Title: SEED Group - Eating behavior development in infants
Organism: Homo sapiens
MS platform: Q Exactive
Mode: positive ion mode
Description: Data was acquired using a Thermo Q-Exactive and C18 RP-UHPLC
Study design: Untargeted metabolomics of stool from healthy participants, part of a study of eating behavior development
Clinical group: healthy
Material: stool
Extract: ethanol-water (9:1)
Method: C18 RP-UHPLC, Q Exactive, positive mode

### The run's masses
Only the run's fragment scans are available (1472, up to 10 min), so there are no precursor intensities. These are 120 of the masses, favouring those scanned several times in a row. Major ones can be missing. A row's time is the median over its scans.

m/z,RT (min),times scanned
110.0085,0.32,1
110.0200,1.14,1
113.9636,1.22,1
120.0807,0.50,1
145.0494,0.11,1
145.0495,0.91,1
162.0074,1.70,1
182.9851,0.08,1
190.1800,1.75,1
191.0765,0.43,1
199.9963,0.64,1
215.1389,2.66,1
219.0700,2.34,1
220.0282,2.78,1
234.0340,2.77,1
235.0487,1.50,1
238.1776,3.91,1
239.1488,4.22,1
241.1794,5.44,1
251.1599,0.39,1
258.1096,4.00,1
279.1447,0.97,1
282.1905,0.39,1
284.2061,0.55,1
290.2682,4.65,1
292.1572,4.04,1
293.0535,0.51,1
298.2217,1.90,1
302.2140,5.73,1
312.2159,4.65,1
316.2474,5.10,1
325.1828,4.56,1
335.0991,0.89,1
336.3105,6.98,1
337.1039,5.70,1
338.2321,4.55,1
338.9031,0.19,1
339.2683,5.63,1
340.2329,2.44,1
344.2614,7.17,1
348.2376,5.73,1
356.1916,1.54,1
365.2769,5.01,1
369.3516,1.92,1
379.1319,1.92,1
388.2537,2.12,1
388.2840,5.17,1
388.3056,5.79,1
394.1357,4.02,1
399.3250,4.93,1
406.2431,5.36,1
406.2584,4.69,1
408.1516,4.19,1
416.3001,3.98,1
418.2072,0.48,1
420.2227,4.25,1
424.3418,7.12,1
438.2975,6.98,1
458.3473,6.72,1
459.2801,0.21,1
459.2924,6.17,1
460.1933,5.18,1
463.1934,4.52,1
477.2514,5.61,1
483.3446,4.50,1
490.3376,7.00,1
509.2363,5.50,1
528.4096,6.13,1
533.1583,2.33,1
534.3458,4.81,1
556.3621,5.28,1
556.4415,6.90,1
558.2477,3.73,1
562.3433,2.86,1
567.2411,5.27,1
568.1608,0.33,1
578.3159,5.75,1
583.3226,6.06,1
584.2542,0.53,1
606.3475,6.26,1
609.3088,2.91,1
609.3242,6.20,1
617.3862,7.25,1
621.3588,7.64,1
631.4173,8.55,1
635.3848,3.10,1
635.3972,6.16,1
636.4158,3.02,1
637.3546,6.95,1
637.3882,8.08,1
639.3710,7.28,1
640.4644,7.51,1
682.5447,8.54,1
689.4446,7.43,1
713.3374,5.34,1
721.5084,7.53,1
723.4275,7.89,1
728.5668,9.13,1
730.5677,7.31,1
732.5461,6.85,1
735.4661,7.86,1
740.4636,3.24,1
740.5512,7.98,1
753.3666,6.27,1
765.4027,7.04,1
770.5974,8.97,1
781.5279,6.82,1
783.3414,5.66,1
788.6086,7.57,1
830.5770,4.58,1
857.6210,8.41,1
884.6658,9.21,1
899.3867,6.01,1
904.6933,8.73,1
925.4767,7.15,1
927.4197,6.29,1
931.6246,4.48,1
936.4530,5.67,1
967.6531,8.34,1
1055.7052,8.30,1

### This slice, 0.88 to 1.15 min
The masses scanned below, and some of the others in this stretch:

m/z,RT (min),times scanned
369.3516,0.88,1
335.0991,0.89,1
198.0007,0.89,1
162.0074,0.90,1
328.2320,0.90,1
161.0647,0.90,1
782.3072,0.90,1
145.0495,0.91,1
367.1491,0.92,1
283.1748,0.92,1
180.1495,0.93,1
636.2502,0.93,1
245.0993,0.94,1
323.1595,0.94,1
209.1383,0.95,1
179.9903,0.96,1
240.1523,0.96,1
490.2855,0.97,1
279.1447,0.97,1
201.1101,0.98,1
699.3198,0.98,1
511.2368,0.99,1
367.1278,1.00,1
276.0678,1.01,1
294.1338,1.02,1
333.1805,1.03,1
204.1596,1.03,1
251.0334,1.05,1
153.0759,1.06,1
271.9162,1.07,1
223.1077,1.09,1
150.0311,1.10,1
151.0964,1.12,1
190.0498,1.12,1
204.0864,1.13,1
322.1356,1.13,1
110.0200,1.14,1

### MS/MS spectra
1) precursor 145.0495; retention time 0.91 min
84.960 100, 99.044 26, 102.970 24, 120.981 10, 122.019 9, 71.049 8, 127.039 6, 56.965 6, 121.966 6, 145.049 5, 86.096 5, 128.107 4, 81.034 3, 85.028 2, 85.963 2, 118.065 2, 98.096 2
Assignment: Tentative composition C6H9O4+. Much of the strong signal is not assigned to this ion.

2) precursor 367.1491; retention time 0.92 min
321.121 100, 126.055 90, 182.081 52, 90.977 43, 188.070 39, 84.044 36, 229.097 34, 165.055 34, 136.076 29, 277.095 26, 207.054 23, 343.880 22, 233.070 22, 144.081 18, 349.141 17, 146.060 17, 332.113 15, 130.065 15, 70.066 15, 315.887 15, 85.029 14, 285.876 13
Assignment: Tentative composition C17H23N2O7+. Estimated probability 0.80.
Assigned peaks: 70.066 = C4H8N+ | 84.044 = C4H6NO+ | 85.029 = C4H5O2+ | 126.055 = C6H8NO2+ | 130.065 = C9H8N+ | 136.076 = C8H10NO+ | 144.081 = C10H10N+ | 146.060 = C9H8NO+ | 165.055 = C9H9O3+ | 182.081 = C9H12NO3+ | 188.070 = C11H10NO2+ | 229.097 = C13H13N2O2+ | 233.070 = C15H9N2O+ | 277.095 = C14H15NO5+• | 321.121 = C16H19NO6+• | 332.113 = C17H18NO6+ (H2O + NH3 lost)

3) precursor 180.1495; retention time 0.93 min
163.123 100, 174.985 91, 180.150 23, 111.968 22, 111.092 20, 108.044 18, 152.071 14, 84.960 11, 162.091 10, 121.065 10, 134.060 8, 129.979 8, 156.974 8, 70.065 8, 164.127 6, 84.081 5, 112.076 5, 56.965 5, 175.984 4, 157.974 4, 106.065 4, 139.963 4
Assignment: C10H18N3+; most likely C10H17N3 as [M+H]+. No structure assigned.

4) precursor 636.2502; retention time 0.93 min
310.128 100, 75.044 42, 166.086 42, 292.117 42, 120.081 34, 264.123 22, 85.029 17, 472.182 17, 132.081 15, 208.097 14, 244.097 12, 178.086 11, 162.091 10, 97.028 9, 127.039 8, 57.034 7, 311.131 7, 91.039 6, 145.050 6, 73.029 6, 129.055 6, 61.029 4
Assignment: C27H42NO16+; most likely C27H41NO16 as [M+H]+. No structure assigned. Estimated probability 0.86.
Assigned peaks: 57.034 = C3H5O+ | 61.029 = C2H5O2+ | 73.029 = C3H5O2+ | 75.044 = C3H7O2+ | 85.029 = C4H5O2+ | 91.039 = C3H7O3+ | 97.028 = C5H5O2+ | 120.081 = C8H10N+ | 127.039 = C6H7O3+ | 129.055 = C6H9O3+ | 132.081 = C9H10N+ | 145.050 = C6H9O4+ | 162.091 = C10H12NO+ | 166.086 = C9H12NO2+ | 178.086 = C10H12NO2+ | 208.097 = C11H14NO3+ | 244.097 = C14H14NO3+ | 264.123 = C14H18NO4+ | 292.117 = C15H18NO5+ | 310.128 = C15H20NO6+ | 472.182 = C21H30NO11+

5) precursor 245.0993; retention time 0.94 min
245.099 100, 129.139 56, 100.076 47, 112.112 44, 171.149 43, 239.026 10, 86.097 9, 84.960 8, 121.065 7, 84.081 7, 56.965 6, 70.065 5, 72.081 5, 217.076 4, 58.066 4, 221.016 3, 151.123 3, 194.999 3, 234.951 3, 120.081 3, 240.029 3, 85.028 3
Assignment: Fragments with one fitting formula: 121.065 C8H9O+, 120.081 C8H10N+, 100.076 C5H10NO+, 86.097 C5H12N+, 84.081 C5H10N+, 72.081 C4H10N+, 70.065 C4H8N+. Often a marker: 86.097 (leucine or isoleucine immonium); isomers are possible. Formula: undetermined. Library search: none.

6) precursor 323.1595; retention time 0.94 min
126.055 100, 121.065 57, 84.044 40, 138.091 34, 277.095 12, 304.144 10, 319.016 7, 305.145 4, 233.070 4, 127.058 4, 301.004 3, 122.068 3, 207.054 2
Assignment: C16H23N2O5+; most likely C16H22N2O5 as [M+H]+. No structure assigned. A better scan would help confirm this. Estimated probability 0.84.
Assigned peaks: 84.044 = C4H6NO+ | 121.065 = C8H9O+ | 126.055 = C6H8NO2+ | 138.091 = C8H12NO+ | 277.095 = C14H15NO5+•

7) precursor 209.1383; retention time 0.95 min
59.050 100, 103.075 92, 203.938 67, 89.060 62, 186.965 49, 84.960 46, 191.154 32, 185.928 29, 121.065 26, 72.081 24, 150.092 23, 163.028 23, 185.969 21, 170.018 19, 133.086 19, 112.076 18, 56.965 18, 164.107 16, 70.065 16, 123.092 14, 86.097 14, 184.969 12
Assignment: Fragments with one fitting formula: 164.107 C10H14NO+, 150.092 C9H12NO+, 123.092 C7H11N2+, 112.076 C6H10NO+, 103.075 C5H11O2+, 89.060 C4H9O2+, 86.097 C5H12N+, 72.081 C4H10N+, 70.065 C4H8N+, 59.050 C3H7O+. Often a marker: 89.060 (polyethylene glycol unit), 70.065 (proline immonium); isomers are possible. Formula: undetermined. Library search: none.

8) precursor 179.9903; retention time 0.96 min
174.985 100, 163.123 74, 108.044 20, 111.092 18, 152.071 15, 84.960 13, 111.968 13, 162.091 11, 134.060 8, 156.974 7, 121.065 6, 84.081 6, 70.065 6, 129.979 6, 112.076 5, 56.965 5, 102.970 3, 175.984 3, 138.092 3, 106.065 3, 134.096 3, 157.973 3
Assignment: Formula: undetermined. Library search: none.

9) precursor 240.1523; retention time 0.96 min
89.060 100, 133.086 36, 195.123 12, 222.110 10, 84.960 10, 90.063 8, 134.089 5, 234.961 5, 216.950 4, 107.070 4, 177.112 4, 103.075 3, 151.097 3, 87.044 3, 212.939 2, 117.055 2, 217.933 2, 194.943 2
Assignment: [M+H]+ of C10H22O6, probably pentaethylene glycol, OCCOCCOCCOCCOCCO. The selected precursor is its M+1 isotope peak. Estimated probability 0.75.

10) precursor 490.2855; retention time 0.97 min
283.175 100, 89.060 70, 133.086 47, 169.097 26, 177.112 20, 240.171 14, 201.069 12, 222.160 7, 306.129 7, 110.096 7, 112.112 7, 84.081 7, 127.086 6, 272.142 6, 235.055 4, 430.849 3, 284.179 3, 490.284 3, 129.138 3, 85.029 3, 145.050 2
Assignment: Tentative composition C20H44NO12+. This spectrum alone may not be enough to confirm it. Estimated probability 0.52.
Assigned peaks: 89.060 = C4H9O2+ | 177.112 = C8H17O4+ | 201.069 = C16H9+ | 283.175 = C12H27O7+ | 490.284 = precursor

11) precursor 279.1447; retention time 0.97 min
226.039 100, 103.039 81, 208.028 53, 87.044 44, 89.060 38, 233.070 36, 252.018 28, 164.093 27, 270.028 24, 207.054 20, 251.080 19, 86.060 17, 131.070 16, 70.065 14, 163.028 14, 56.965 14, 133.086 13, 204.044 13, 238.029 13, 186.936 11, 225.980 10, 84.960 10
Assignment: Fragments with one fitting formula: 131.070 C6H11O3+, 103.039 C4H7O3+, 89.060 C4H9O2+, 87.044 C4H7O2+, 86.060 C4H8NO+, 70.065 C4H8N+. Often a marker: 89.060 (polyethylene glycol unit); isomers are possible. Formula: undetermined. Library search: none.

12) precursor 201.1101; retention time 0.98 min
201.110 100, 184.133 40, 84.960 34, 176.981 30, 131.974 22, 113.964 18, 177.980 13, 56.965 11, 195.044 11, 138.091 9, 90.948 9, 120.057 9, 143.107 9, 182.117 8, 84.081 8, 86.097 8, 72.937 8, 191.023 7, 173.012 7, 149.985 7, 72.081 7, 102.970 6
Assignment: Fragments with one fitting formula: 84.081 C5H10N+, 72.081 C4H10N+. Often a marker: 84.081 (lysine or pipecolate immonium); isomers are possible. Formula: undetermined. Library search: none.

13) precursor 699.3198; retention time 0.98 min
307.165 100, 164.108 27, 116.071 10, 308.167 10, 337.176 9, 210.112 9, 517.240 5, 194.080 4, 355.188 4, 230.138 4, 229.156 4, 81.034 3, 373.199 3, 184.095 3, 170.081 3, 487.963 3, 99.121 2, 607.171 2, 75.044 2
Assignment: Fragments with one fitting formula: 164.108 C10H14NO+, 116.071 C5H10NO2+. Formula: undetermined. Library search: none.

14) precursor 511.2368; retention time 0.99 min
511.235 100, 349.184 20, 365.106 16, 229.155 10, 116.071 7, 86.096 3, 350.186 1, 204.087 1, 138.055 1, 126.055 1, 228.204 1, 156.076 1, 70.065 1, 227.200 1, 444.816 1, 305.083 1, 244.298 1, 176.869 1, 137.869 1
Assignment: Precursor loses C6H10O5 to 349.184. Fragments with one fitting formula: 138.055 C7H8NO2+, 116.071 C5H10NO2+, 86.096 C5H12N+. Often a marker: 86.096 (leucine or isoleucine immonium); isomers are possible. Formula: undetermined. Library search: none.

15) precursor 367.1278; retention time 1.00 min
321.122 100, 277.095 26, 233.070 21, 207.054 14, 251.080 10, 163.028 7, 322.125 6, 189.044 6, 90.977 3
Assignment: Precursor loses CH2O2 to 321.122. Formula candidates: C12H23N4O7S+, score 0.28; C16H25NaO6P+, score 0.09. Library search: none.

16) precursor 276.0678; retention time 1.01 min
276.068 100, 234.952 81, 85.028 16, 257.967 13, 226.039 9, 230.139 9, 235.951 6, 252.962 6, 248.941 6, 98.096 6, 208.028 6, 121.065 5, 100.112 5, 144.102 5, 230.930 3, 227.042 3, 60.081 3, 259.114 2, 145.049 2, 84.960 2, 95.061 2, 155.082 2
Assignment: Fragments with one fitting formula: 121.065 C8H9O+, 85.028 C4H5O2+. Often a marker: 85.028 (the acylcarnitine marker); isomers are possible. Formula: undetermined. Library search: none.

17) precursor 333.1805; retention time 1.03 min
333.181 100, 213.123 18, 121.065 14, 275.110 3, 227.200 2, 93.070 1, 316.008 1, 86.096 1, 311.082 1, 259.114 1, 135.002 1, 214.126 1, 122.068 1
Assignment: Tentative composition C18H25N2O4+. Estimated probability 0.60.
Assigned peaks: 93.070 = C7H9+ | 121.065 = C8H9O+ | 213.123 = C10H17N2O3+ | 333.181 = precursor

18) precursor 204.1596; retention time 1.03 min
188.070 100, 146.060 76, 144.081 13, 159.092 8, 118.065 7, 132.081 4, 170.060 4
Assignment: Tentative composition C10H22NO3+. A better scan would help confirm this. Much of the strong signal is not assigned to this ion.

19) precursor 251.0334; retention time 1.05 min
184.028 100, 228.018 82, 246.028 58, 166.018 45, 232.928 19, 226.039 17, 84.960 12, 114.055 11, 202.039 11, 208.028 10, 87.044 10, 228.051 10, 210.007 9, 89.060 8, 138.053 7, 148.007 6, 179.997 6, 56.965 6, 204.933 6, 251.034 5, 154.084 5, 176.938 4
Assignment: Reads as metal adduct ion. Estimated probability 0.54.

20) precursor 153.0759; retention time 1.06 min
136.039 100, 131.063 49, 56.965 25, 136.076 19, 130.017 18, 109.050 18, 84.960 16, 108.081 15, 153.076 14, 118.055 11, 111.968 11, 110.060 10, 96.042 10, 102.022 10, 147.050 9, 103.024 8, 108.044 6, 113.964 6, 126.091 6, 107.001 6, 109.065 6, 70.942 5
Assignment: Fragments with one fitting formula: 110.060 C6H8NO+, 109.050 C3H9O4+, 108.044 C6H6NO+. Formula: undetermined. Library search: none.

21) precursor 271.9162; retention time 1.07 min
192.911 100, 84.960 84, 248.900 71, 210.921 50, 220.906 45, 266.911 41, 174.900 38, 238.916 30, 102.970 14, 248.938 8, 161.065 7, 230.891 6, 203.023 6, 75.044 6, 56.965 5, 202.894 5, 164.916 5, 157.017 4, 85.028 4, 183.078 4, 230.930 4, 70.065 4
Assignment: Reads as inorganic or metal-containing ion. Estimated probability 0.80.

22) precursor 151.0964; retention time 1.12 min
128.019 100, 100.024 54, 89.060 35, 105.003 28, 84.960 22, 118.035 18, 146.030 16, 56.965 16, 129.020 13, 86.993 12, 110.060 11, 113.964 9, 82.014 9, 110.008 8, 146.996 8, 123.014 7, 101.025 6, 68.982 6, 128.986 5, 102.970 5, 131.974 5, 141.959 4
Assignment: Ion formula C6H15O4+; adduct and structure open. Much of the strong signal is not assigned to this ion.

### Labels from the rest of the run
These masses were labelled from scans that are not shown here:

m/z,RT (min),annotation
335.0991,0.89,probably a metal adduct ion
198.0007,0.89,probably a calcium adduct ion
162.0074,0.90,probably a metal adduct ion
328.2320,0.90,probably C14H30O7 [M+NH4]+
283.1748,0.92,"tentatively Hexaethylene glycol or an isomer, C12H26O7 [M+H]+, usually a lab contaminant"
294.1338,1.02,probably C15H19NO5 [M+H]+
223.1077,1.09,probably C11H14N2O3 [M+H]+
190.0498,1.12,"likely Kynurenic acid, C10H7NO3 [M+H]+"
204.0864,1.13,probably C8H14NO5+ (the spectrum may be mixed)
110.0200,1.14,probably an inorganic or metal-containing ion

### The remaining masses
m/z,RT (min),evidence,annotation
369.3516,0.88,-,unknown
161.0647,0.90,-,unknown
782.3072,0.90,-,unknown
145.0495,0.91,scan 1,tentatively C6H9O4+ (the spectrum may be mixed)
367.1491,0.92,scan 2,tentatively C17H23N2O7+
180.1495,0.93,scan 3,probably C10H17N3 [M+H]+
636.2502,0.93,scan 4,probably C27H41NO16 [M+H]+
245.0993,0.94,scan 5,unknown
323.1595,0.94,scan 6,probably C16H22N2O5 [M+H]+
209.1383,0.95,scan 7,unknown
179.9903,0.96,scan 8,unknown
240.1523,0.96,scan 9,perhaps an isotope peak of C10H23O6+
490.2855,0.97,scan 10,tentatively C20H44NO12+
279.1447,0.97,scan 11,unknown
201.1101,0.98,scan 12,unknown
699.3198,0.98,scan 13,unknown
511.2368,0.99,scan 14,unknown
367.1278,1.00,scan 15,unknown
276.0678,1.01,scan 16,unknown
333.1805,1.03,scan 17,tentatively C18H25N2O4+
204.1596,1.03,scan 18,tentatively C10H22NO3+ (the spectrum may be mixed)
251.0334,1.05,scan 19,probably a metal adduct ion
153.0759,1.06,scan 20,unknown
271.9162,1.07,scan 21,probably an inorganic or metal-containing ion
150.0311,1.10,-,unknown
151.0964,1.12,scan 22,probably C6H15O4+ (the spectrum may be mixed)
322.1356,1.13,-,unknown